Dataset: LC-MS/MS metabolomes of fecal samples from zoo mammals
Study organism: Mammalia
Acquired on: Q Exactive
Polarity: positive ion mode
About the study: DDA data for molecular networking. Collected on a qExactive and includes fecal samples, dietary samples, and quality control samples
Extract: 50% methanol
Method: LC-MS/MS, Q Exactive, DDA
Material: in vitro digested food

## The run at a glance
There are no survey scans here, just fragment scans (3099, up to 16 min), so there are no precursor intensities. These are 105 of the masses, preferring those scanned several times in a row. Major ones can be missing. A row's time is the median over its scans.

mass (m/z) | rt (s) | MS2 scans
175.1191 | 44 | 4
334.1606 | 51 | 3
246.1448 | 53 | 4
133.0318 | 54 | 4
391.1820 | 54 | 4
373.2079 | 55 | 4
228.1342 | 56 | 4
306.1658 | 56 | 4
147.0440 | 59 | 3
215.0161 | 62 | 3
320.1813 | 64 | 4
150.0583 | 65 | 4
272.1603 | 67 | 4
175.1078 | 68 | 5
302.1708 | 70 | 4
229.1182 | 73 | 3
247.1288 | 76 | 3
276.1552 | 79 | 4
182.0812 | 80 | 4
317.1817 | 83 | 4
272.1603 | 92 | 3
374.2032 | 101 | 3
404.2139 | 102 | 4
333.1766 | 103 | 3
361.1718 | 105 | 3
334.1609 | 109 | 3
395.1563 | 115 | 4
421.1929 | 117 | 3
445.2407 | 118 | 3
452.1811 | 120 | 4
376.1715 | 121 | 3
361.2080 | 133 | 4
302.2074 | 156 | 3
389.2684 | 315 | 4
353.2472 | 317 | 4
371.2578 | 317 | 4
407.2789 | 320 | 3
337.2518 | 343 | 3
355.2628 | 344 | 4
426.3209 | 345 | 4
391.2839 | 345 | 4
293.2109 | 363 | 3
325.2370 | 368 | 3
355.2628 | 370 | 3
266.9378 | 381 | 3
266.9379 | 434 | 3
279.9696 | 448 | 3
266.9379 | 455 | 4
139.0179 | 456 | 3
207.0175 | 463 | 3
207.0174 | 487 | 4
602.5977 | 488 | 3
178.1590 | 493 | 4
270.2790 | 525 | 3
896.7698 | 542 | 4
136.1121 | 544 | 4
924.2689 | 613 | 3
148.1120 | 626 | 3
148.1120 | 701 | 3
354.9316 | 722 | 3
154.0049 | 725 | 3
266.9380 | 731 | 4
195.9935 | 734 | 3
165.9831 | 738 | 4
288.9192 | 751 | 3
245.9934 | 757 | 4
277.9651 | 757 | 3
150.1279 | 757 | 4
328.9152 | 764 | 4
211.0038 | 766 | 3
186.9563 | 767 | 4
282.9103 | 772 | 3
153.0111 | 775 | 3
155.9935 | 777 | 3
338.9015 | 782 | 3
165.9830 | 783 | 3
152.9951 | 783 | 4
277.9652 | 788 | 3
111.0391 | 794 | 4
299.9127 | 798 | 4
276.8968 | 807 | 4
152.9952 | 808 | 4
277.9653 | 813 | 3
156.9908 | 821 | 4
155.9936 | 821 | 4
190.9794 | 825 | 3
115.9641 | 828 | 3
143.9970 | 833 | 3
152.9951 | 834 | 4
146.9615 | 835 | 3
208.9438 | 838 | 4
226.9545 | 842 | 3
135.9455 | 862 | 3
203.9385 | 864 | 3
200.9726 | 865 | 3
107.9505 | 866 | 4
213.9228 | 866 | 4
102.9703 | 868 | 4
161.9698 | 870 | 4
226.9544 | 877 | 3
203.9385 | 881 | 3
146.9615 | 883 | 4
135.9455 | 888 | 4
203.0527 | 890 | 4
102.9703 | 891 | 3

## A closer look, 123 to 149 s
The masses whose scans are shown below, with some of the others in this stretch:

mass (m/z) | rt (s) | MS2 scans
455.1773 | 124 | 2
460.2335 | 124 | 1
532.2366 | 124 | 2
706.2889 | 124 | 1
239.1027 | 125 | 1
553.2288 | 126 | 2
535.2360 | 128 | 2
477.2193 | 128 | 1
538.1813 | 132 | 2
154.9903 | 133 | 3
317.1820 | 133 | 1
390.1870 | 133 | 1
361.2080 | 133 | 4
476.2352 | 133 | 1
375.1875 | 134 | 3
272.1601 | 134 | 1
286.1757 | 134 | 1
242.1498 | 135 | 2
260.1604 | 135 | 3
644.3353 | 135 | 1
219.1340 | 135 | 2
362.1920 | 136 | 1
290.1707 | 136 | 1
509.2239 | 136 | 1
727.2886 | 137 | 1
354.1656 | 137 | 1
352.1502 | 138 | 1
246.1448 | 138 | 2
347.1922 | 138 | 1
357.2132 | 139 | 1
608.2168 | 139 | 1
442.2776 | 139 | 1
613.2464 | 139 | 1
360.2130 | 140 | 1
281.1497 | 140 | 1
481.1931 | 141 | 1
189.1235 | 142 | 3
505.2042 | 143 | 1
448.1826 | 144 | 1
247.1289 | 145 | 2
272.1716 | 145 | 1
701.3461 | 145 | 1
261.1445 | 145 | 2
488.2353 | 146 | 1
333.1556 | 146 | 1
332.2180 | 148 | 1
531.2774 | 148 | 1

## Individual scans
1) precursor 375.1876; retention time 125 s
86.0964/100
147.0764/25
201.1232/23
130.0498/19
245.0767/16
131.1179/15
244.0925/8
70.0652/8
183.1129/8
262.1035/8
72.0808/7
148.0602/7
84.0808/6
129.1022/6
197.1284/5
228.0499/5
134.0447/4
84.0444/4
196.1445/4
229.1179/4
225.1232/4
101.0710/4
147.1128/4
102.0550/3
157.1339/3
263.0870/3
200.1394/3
Tentatively Leu-Asp-Gln, CC(C)CC(N)C(=O)NC(CC(=O)O)C(=O)NC(CCC(N)=O)C(=O)O or a related isomer (C15H26N4O7, [M+H]+).
Possible structures for C15H26N4O7 [M+H]+ (probability):
- 0.16 Leu-Asp-Gln, CC(C)CC(N)C(=O)NC(CC(=O)O)C(=O)NC(CCC(N)=O)C(=O)O
- 0.84 something else
Fragment ions:
- 70.0652 = C4H8N+
- 72.0808 = C4H10N+
- 84.0444 = C4H6NO+
- 84.0808 = C5H10N+
- 86.0964 = C5H12N+
- 129.1022 = C6H13N2O+
- 130.0498 = C5H8NO3+
- 131.1179 = C6H15N2O+
- 134.0447 = C4H8NO4+
- 147.0764 = C5H11N2O3+
- 148.0602 = C5H10NO4+
- 183.1129 = C9H15N2O2+ (C6H12N2O5 lost)
- 196.1445 = C10H18N3O+ (C5H9NO6 lost)
- 197.1284 = C10H17N2O2+ (C5H10N2O5 lost)
- 201.1232 = C9H17N2O3+ (C6H10N2O4 lost)
- 228.0499 = C9H10NO6+ (C6H17N3O lost)
- 244.0925 = C9H14N3O5+ (C6H13NO2 lost)
- 245.0767 = C9H13N2O6+ (C6H14N2O lost)
- 262.1035 = C9H16N3O6+ (C6H11NO lost)

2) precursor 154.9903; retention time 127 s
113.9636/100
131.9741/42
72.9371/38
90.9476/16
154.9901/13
Likely inorganic or metal-containing ion.

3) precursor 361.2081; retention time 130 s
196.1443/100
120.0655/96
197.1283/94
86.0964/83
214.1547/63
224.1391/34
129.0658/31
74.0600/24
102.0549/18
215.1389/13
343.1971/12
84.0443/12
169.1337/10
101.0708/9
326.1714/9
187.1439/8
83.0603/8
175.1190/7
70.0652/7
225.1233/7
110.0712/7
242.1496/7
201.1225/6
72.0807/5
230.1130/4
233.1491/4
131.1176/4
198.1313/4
Likely formula C15H28N4O6 ([M+H]+, ion C15H29N4O6+).
Possible structures for C15H28N4O6 [M+H]+ (probability):
- 0.11 Gln-Leu-Thr, CC(C)CC(NC(=O)C(N)CCC(N)=O)C(=O)NC(C(=O)O)C(C)O
- 0.08 Gln-Ile-Thr, CCC(C)C(NC(=O)C(N)CCC(N)=O)C(=O)NC(C(=O)O)C(C)O
- 0.81 something else
Fragment ions:
- 70.0652 = C4H8N+
- 72.0807 = C4H10N+
- 74.0600 = C3H8NO+
- 83.0603 = C4H7N2+
- 84.0443 = C4H6NO+
- 86.0964 = C5H12N+
- 101.0708 = C4H9N2O+
- 102.0549 = C4H8NO2+
- 110.0712 = C5H8N3+
- 120.0655 = C4H10NO3+
- 129.0658 = C5H9N2O2+
- 169.1337 = C9H17N2O+ (C6H12N2O5 lost)
- 175.1190 = C6H15N4O2+ (C9H14O4 lost)
- 187.1439 = C9H19N2O2+ (C6H10N2O4 lost)
- 196.1443 = C10H18N3O+ (C5H11NO5 lost)
- 197.1283 = C10H17N2O2+ (C5H12N2O4 lost)
- 201.1225 = C9H17N2O3+ (C6H12N2O3 lost)
- 214.1547 = C10H20N3O2+ (C5H9NO4 lost)
- 215.1389 = C10H19N2O3+ (C5H10N2O3 lost)
- 224.1391 = C11H18N3O2+ (C4H11NO4 lost)
- 225.1233 = C11H17N2O3+ (C4H12N2O3 lost)
- 242.1496 = C11H20N3O3+ (C4H9NO3 lost)
- 326.1714 = C15H24N3O5+ (H2O + NH3 lost)
- 343.1971 = C15H27N4O5+ (H2O lost)

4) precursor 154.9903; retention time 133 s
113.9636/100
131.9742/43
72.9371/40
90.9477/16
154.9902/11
Likely inorganic or metal-containing ion.

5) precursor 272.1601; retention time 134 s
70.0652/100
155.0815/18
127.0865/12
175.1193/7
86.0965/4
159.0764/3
Likely formula C12H21N3O4 ([M+H]+, ion C12H22N3O4+).
Possible structures for C12H21N3O4 [M+H]+ (probability):
- 0.32 Gly-Pro-Val, CC(C)C(NC(=O)C1CCCN1C(=O)CN)C(=O)O
- 0.68 something else
Fragment ions:
- 70.0652 = C4H8N+
- 127.0865 = C6H11N2O+ (C6H11NO3 lost)
- 155.0815 = C7H11N2O2+ (C5H11NO2 lost)

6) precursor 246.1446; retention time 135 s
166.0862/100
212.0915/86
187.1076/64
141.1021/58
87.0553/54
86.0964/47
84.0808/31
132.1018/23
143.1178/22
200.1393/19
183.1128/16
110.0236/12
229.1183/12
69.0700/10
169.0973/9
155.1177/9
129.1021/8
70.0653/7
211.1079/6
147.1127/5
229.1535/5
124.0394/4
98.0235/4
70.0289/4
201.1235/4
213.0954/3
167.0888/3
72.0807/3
Likely formula C10H19N3O4 ([M+H]+, ion C10H20N3O4+).
Possible structures for C10H19N3O4 [M+H]+ (probability):
- 0.18 Asparaginyl-Isoleucine, CCC(C)C(NC(=O)C(N)CC(N)=O)C(=O)O
- 0.04 Asn-Leu, CC(C)CC(NC(=O)C(N)CC(N)=O)C(=O)O
- 0.78 something else
Fragment ions:
- 69.0700 = C5H9+ (C5H11N3O4 lost)
- 70.0653 = C4H8N+ (C6H12N2O4 lost)
- 84.0808 = C5H10N+ (C5H10N2O4 lost)
- 86.0964 = C5H12N+ (C5H8N2O4 lost)
- 87.0553 = C3H7N2O+ (C7H13NO3 lost)
- 98.0235 = C4H4NO2+ (C6H16N2O2 lost)
- 110.0236 = C5H4NO2+
- 124.0394 = C6H6NO2+
- 129.1021 = C6H13N2O+ (C4H7NO3 lost)
- 132.1018 = C6H14NO2+ (C4H6N2O2 lost)
- 141.1021 = C7H13N2O+ (C3H7NO3 lost)
- 143.1178 = C7H15N2O+ (C3H5NO3 lost)
- 147.1127 = C6H15N2O2+ (C4H5NO2 lost)
- 155.1177 = C8H15N2O+ (C2H5NO3 lost)
- 166.0862 = C9H12NO2+
- 169.0973 = C8H13N2O2+ (C2H7NO2 lost)
- 183.1128 = C9H15N2O2+ (CH5NO2 lost)
- 187.1076 = C8H15N2O3+ (C2H5NO lost)
- 200.1393 = C9H18N3O2+ (CH2O2 lost)
- 211.1079 = C10H15N2O3+ (H2O + NH3 lost)
- 229.1183 = C10H17N2O4+ (NH3 lost)

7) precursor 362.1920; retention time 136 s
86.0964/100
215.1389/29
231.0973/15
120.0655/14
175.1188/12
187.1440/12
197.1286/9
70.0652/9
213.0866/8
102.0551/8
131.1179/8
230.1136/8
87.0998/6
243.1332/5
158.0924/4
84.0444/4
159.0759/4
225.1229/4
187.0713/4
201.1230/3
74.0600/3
Likely formula C15H27N3O7 ([M+H]+, ion C15H28N3O7+).
Possible structures for C15H27N3O7 [M+H]+ (probability):
- 0.25 Ile-Glu-Thr, CCC(C)C(N)C(=O)NC(CCC(=O)O)C(=O)NC(C(=O)O)C(C)O
- 0.05 Leu-Glu-Thr, CC(C)CC(N)C(=O)NC(CCC(=O)O)C(=O)NC(C(=O)O)C(C)O
- 0.70 something else
Fragment ions:
- 70.0652 = C4H8N+
- 84.0444 = C4H6NO+
- 86.0964 = C5H12N+
- 102.0551 = C4H8NO2+
- 120.0655 = C4H10NO3+
- 131.1179 = C6H15N2O+
- 158.0924 = C6H12N3O2+
- 159.0759 = C6H11N2O3+
- 187.1440 = C9H19N2O2+ (C6H9NO5 lost)
- 197.1286 = C10H17N2O2+ (C5H11NO5 lost)
- 213.0866 = C9H13N2O4+ (C6H15NO3 lost)
- 215.1389 = C10H19N2O3+ (C5H9NO4 lost)
- 230.1136 = C9H16N3O4+ (C6H12O3 lost)
- 231.0973 = C9H15N2O5+ (C6H13NO2 lost)
- 243.1332 = C11H19N2O4+ (C4H9NO3 lost)

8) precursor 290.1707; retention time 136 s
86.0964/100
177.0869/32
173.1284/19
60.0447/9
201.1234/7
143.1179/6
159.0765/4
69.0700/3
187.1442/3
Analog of Leu-Glu (CC(C)CC(N)C(=O)NC(CCC(=O)O)C(=O)O); mass difference +29.0265, +CH3N. Likely C12H23N3O5, observed as [M+H]+. The formula is firmer than the structure.
Fragment ions:
- 60.0447 = C2H6NO+
- 69.0700 = C5H9+
- 86.0964 = C5H12N+
- 143.1179 = C7H15N2O+ (C5H9NO4 lost)
- 159.0765 = C6H11N2O3+ (C6H13NO2 lost)
- 177.0869 = C6H13N2O4+ (C6H11NO lost)

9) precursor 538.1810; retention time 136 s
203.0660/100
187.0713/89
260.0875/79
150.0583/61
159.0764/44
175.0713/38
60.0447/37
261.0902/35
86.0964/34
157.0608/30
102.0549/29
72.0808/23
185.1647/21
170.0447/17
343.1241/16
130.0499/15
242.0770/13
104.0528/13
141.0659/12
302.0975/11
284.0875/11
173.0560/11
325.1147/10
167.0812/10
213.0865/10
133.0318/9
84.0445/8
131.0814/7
Likely formula C19H31N5O11S ([M+H]+, ion C19H32N5O11S+). Class: Polypeptides.
Possible structures for C19H31N5O11S [M+H]+ (probability):
- 0.19 CSCCC(NC(=O)C(CCC(=O)O)NC(=O)CNC(=O)C(CC(=O)O)NC(=O)C(N)CO)C(=O)O (in silico)
- 0.81 something else
Fragment ions:
- 60.0447 = C2H6NO+
- 72.0808 = C4H10N+
- 84.0445 = C4H6NO+
- 86.0964 = C5H12N+
- 102.0549 = C4H8NO2+
- 104.0528 = C4H10NS+
- 130.0499 = C5H8NO3+
- 131.0814 = C5H11N2O2+
- 133.0318 = C5H9O2S+
- 141.0659 = C6H9N2O2+
- 150.0583 = C5H12NO2S+
- 157.0608 = C6H9N2O3+
- 159.0764 = C6H11N2O3+
- 167.0812 = C8H11N2O2+
- 170.0447 = C7H8NO4+
- 173.0560 = C6H9N2O4+
- 175.0713 = C6H11N2O4+
- 185.1647 = C10H21N2O+
- 187.0713 = C7H11N2O4+
- 203.0660 = C7H11N2O5+
- 213.0865 = C9H13N2O4+
- 242.0770 = C9H12N3O5+
- 260.0875 = C9H14N3O6+
- 284.0875 = C11H14N3O6+
- 302.0975 = C11H16N3O7+
- 325.1147 = C13H17N4O6+

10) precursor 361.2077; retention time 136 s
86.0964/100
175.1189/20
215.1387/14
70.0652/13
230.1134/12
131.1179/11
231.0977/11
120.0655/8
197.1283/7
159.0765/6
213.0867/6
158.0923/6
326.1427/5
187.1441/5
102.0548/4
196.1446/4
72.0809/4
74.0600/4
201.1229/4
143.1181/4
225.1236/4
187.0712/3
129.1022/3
Likely formula C15H28N4O6 ([M+H]+, ion C15H29N4O6+).
Fragment ions:
- 70.0652 = C4H8N+
- 86.0964 = C5H12N+
- 102.0548 = C4H8NO2+
- 120.0655 = C4H10NO3+
- 131.1179 = C6H15N2O+
- 158.0923 = C6H12N3O2+
- 159.0765 = C6H11N2O3+
- 175.1189 = C6H15N4O2+ (C9H14O4 lost)
- 187.1441 = C9H19N2O2+ (C6H10N2O4 lost)
- 196.1446 = C10H18N3O+ (C5H11NO5 lost)
- 197.1283 = C10H17N2O2+ (C5H12N2O4 lost)
- 213.0867 = C9H13N2O4+ (C6H16N2O2 lost)
- 215.1387 = C10H19N2O3+ (C5H10N2O3 lost)
- 230.1134 = C9H16N3O4+ (C6H13NO2 lost)
- 231.0977 = C9H15N2O5+ (C6H14N2O lost)

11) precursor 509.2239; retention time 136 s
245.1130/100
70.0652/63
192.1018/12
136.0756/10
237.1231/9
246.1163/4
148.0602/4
Ion formula C23H33N4O9+; adduct and structure open.
Fragment ions:
- 70.0652 = C4H8N+
- 136.0756 = C8H10NO+
- 192.1018 = C11H14NO2+
- 237.1231 = C12H17N2O3+
- 245.1130 = C10H17N2O5+

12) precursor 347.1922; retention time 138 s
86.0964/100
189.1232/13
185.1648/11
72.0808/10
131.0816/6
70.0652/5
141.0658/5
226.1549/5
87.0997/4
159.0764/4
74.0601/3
Likely formula C14H26N4O6 ([M+H]+, ion C14H27N4O6+).
Fragment ions:
- 70.0652 = C4H8N+
- 72.0808 = C4H10N+
- 86.0964 = C5H12N+
- 131.0816 = C5H11N2O2+
- 141.0658 = C6H9N2O2+
- 159.0764 = C6H11N2O3+ (C8H16N2O3 lost)
- 185.1648 = C10H21N2O+ (C4H6N2O5 lost)
- 189.1232 = C8H17N2O3+ (C6H10N2O3 lost)
- 226.1549 = C11H20N3O2+ (C3H7NO4 lost)

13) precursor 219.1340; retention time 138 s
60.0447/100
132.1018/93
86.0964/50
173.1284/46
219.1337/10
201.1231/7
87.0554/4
Serylleucine, C9H18N2O4, [M+H]+, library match (level 2). SMILES CC(C)CC(NC(=O)C(N)CO)C(=O)O A positional isomer or stereoisomer could give the same spectrum.
Fragment ions:
- 60.0447 = C2H6NO+ (C7H13NO3 lost)
- 86.0964 = C5H12N+ (C4H7NO4 lost)
- 87.0554 = C3H7N2O+ (C6H12O3 lost)
- 132.1018 = C6H14NO2+ (C3H5NO2 lost)
- 173.1284 = C8H17N2O2+ (CH2O2 lost)
- 201.1231 = C9H17N2O3+ (H2O lost)
- 219.1337 = C9H19N2O4+ precursor

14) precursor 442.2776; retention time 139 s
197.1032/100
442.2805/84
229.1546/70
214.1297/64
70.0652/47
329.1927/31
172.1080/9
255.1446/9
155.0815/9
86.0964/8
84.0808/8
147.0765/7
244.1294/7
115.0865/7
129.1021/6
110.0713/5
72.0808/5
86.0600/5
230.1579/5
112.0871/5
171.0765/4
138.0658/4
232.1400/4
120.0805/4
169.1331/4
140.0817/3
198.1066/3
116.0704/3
Small ions: 172.1080 C7H14N3O2+, 155.0815 C7H11N2O2+, 147.0765 C5H11N2O3+, 129.1021 C6H13N2O+, 115.0865 C5H11N2O+, 110.0713 C5H8N3+, 86.0964 C5H12N+, 84.0808 C5H10N+, 72.0808 C4H10N+, 70.0652 C4H8N+.

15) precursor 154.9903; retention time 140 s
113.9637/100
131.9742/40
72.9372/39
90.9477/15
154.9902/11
Likely inorganic or metal-containing ion.

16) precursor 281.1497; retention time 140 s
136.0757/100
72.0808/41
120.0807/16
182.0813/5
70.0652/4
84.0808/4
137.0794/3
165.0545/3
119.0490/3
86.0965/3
Tentatively Val-Tyr, CC(C)C(N)C(=O)NC(Cc1ccc(O)cc1)C(=O)O or a related isomer (C14H20N2O4, [M+H]+). Class: Carboxylic acids and derivatives.
Possible structures for C14H20N2O4 [M+H]+ (probability):
- 0.22 Val-Tyr, CC(C)C(N)C(=O)NC(Cc1ccc(O)cc1)C(=O)O
- 0.05 Tyrosyl-Valine, CC(C)C(NC(=O)C(N)Cc1ccc(O)cc1)C(=O)O
- 0.73 something else
Fragment ions:
- 70.0652 = C4H8N+
- 72.0808 = C4H10N+
- 120.0807 = C8H10N+ (C6H11NO4 lost)
- 136.0757 = C8H10NO+ (C6H11NO3 lost)
- 182.0813 = C9H12NO3+ (C5H9NO lost)

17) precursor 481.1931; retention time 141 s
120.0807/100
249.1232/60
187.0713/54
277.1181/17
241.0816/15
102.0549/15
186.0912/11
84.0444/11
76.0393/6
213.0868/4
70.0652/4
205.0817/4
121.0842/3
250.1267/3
Likely formula C21H28N4O9 ([M+H]+, ion C21H29N4O9+).
Possible structures for C21H28N4O9 [M+H]+ (probability):
- 0.20 NC(Cc1ccccc1)C(=O)NC(CCC(=O)O)C(=O)NC(CCC(=O)O)C(=O)NCC(=O)O (in silico)
- 0.80 something else
Fragment ions:
- 70.0652 = C4H8N+
- 76.0393 = C2H6NO2+
- 84.0444 = C4H6NO+
- 102.0549 = C4H8NO2+
- 120.0807 = C8H10N+
- 186.0912 = C12H12NO+
- 187.0713 = C7H11N2O4+
- 213.0868 = C9H13N2O4+
- 241.0816 = C10H13N2O5+
- 249.1232 = C13H17N2O3+
- 277.1181 = C14H17N2O4+

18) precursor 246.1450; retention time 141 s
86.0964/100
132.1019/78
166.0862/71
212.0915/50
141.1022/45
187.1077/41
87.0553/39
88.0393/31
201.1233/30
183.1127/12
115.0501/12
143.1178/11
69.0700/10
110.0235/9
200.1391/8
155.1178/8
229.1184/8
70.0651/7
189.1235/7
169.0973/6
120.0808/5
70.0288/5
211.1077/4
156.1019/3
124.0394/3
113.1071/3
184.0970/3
Likely formula C10H19N3O4 ([M+H]+, ion C10H20N3O4+).
Possible structures for C10H19N3O4 [M+H]+ (probability):
- 0.12 Asn-Leu, CC(C)CC(NC(=O)C(N)CC(N)=O)C(=O)O
- 0.04 Asparaginyl-Isoleucine, CCC(C)C(NC(=O)C(N)CC(N)=O)C(=O)O
- 0.84 something else
Fragment ions:
- 69.0700 = C5H9+ (C5H11N3O4 lost)
- 70.0288 = C3H4NO+ (C7H16N2O3 lost)
- 70.0651 = C4H8N+ (C6H12N2O4 lost)
- 86.0964 = C5H12N+ (C5H8N2O4 lost)
- 87.0553 = C3H7N2O+ (C7H13NO3 lost)
- 88.0393 = C3H6NO2+ (C7H14N2O2 lost)
- 110.0235 = C5H4NO2+
- 115.0501 = C4H7N2O2+ (C6H13NO2 lost)
- 120.0808 = C8H10N+
- 132.1019 = C6H14NO2+ (C4H6N2O2 lost)
- 141.1022 = C7H13N2O+ (C3H7NO3 lost)
- 143.1178 = C7H15N2O+ (C3H5NO3 lost)
- 155.1178 = C8H15N2O+ (C2H5NO3 lost)
- 166.0862 = C9H12NO2+
- 169.0973 = C8H13N2O2+ (C2H7NO2 lost)
- 183.1127 = C9H15N2O2+ (CH5NO2 lost)
- 187.1077 = C8H15N2O3+ (C2H5NO lost)
- 189.1235 = C8H17N2O3+ (C2H3NO lost)
- 200.1391 = C9H18N3O2+ (CH2O2 lost)
- 201.1233 = C9H17N2O3+ (CH3NO lost)
- 229.1184 = C10H17N2O4+ (NH3 lost)

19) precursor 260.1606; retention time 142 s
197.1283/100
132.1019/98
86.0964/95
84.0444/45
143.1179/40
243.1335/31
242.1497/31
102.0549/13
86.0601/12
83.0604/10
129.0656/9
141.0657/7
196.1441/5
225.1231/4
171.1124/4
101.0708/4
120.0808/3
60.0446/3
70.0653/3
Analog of gamma-Glutamylleucine (CC(C)CC(N=C(O)CCC(N)C(=O)O)C(=O)O); mass difference -0.9840, +HN -O. So [M+H]+ of C11H21N3O4. Reads as O replaced by NH (such as acid to amide). Treat the relationship as a lead only.
Fragment ions:
- 83.0604 = C4H7N2+ (C7H15NO4 lost)
- 84.0444 = C4H6NO+ (C7H16N2O3 lost)
- 86.0601 = C4H8NO+ (C7H14N2O3 lost)
- 86.0964 = C5H12N+ (C6H10N2O4 lost)
- 101.0708 = C4H9N2O+ (C7H13NO3 lost)
- 102.0549 = C4H8NO2+ (C7H14N2O2 lost)
- 129.0656 = C5H9N2O2+ (C6H13NO2 lost)
- 132.1019 = C6H14NO2+ (C5H8N2O2 lost)
- 141.0657 = C6H9N2O2+ (C5H13NO2 lost)
- 197.1283 = C10H17N2O2+ (CH5NO2 lost)
- 242.1497 = C11H20N3O3+ (H2O lost)
- 243.1335 = C11H19N2O4+ (NH3 lost)

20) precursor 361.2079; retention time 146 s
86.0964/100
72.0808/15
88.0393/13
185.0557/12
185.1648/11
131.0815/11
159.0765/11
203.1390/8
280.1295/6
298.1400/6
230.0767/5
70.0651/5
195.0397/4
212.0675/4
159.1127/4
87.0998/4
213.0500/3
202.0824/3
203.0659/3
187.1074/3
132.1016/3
Likely formula C15H28N4O6 ([M+H]+, ion C15H29N4O6+).
Fragment ions:
- 70.0651 = C4H8N+
- 72.0808 = C4H10N+
- 86.0964 = C5H12N+
- 88.0393 = C3H6NO2+
- 131.0815 = C5H11N2O2+
- 159.0765 = C6H11N2O3+
- 185.0557 = C7H9N2O4+ (C8H20N2O2 lost)
- 185.1648 = C10H21N2O+ (C5H8N2O5 lost)
- 203.1390 = C9H19N2O3+ (C6H10N2O3 lost)
- 230.0767 = C8H12N3O5+ (C7H17NO lost)
- 280.1295 = C13H18N3O4+
- 298.1400 = C13H20N3O5+

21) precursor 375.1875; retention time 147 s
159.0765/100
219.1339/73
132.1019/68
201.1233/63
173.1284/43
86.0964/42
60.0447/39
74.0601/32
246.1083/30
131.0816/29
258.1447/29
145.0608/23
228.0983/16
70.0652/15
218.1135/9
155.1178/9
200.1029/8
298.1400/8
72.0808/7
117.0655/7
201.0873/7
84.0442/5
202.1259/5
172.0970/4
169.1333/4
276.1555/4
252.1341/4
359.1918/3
Likely formula C15H26N4O7 ([M+H]+, ion C15H27N4O7+).
Possible structures for C15H26N4O7 [M+H]+ (probability):
- 0.06 CC(C)CC(NC(=O)C(CO)NC(=O)C(C)NC(=O)CNC=O)C(=O)O (in silico)
- 0.04 CC(=O)NC(CO)C(=O)NC(CC(C)C)C(=O)NC(CC(N)=O)C(=O)O
- 0.03 CCC(C)C(NC(=O)C(CO)NC(=O)C(CCC(N)=O)NC=O)C(=O)O (in silico)
- 0.87 something else
Fragment ions:
- 60.0447 = C2H6NO+
- 70.0652 = C4H8N+
- 72.0808 = C4H10N+
- 74.0601 = C3H8NO+
- 84.0442 = C4H6NO+
- 86.0964 = C5H12N+
- 117.0655 = C4H9N2O2+
- 131.0816 = C5H11N2O2+
- 132.1019 = C6H14NO2+
- 145.0608 = C5H9N2O3+
- 155.1178 = C8H15N2O+
- 159.0765 = C6H11N2O3+
- 173.1284 = C8H17N2O2+
- 200.1029 = C8H14N3O3+ (C7H13NO4 lost)
- 201.0873 = C8H13N2O4+ (C7H14N2O3 lost)
- 201.1233 = C9H17N2O3+ (C6H10N2O4 lost)
- 218.1135 = C8H16N3O4+ (C7H11NO3 lost)
- 219.1339 = C9H19N2O4+ (C6H8N2O3 lost)
- 228.0983 = C9H14N3O4+ (C6H13NO3 lost)
- 246.1083 = C9H16N3O5+ (C6H11NO2 lost)
- 258.1447 = C11H20N3O4+ (C4H7NO3 lost)
- 298.1400 = C13H20N3O5+ (C2H7NO2 lost)

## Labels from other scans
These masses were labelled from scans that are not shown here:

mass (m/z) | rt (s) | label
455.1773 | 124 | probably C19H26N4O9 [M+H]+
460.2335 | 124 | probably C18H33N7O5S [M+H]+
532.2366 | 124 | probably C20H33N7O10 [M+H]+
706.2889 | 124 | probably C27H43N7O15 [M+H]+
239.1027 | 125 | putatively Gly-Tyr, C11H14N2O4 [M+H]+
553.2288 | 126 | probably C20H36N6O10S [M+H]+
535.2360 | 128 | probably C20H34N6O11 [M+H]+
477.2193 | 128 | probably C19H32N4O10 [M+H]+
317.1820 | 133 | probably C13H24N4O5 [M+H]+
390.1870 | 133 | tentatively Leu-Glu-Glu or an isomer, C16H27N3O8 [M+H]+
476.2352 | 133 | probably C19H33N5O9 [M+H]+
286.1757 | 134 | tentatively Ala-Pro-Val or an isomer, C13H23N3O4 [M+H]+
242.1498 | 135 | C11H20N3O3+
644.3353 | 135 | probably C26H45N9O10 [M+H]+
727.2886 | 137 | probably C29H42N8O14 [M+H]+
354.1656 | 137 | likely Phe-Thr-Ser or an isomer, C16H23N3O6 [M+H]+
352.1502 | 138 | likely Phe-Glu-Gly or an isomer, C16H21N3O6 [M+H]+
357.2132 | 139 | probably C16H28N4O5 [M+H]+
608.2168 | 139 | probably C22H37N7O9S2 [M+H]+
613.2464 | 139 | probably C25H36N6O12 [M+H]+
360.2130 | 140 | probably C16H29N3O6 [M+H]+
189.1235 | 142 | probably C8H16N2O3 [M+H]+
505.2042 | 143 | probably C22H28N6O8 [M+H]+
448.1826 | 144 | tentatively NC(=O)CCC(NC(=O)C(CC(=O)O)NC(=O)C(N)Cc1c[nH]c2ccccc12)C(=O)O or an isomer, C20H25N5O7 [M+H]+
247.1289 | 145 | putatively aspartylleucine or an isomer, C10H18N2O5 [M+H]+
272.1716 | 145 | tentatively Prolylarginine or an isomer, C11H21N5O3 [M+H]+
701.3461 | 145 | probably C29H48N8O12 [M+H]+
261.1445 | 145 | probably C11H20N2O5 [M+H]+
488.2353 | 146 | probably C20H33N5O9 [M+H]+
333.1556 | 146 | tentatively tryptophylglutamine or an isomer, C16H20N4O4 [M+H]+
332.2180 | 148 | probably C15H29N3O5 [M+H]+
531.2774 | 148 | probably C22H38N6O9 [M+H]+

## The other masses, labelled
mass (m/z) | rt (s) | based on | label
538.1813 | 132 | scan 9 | probably C19H31N5O11S [M+H]+
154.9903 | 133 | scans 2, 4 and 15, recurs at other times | probably an inorganic or metal-containing ion (perhaps background, or a peak's tail)
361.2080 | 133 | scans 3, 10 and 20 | probably C15H28N4O6 [M+H]+
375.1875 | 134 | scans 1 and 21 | tentatively Leu-Asp-Gln or an isomer, C15H26N4O7 [M+H]+
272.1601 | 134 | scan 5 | probably C12H21N3O4 [M+H]+
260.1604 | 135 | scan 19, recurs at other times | probably C11H21N3O4 [M+H]+ (perhaps background, or a peak's tail)
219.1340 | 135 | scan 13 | putatively Serylleucine or an isomer, C9H18N2O4 [M+H]+
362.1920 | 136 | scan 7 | probably C15H27N3O7 [M+H]+
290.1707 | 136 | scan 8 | probably C12H23N3O5 [M+H]+
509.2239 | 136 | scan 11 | C23H33N4O9+
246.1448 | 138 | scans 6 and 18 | probably C10H19N3O4 [M+H]+
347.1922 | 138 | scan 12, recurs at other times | probably C14H26N4O6 [M+H]+ (perhaps background, or a peak's tail)
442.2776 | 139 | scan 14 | unknown
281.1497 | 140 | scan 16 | tentatively Val-Tyr or an isomer, C14H20N2O4 [M+H]+
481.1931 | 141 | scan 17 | probably C21H28N4O9 [M+H]+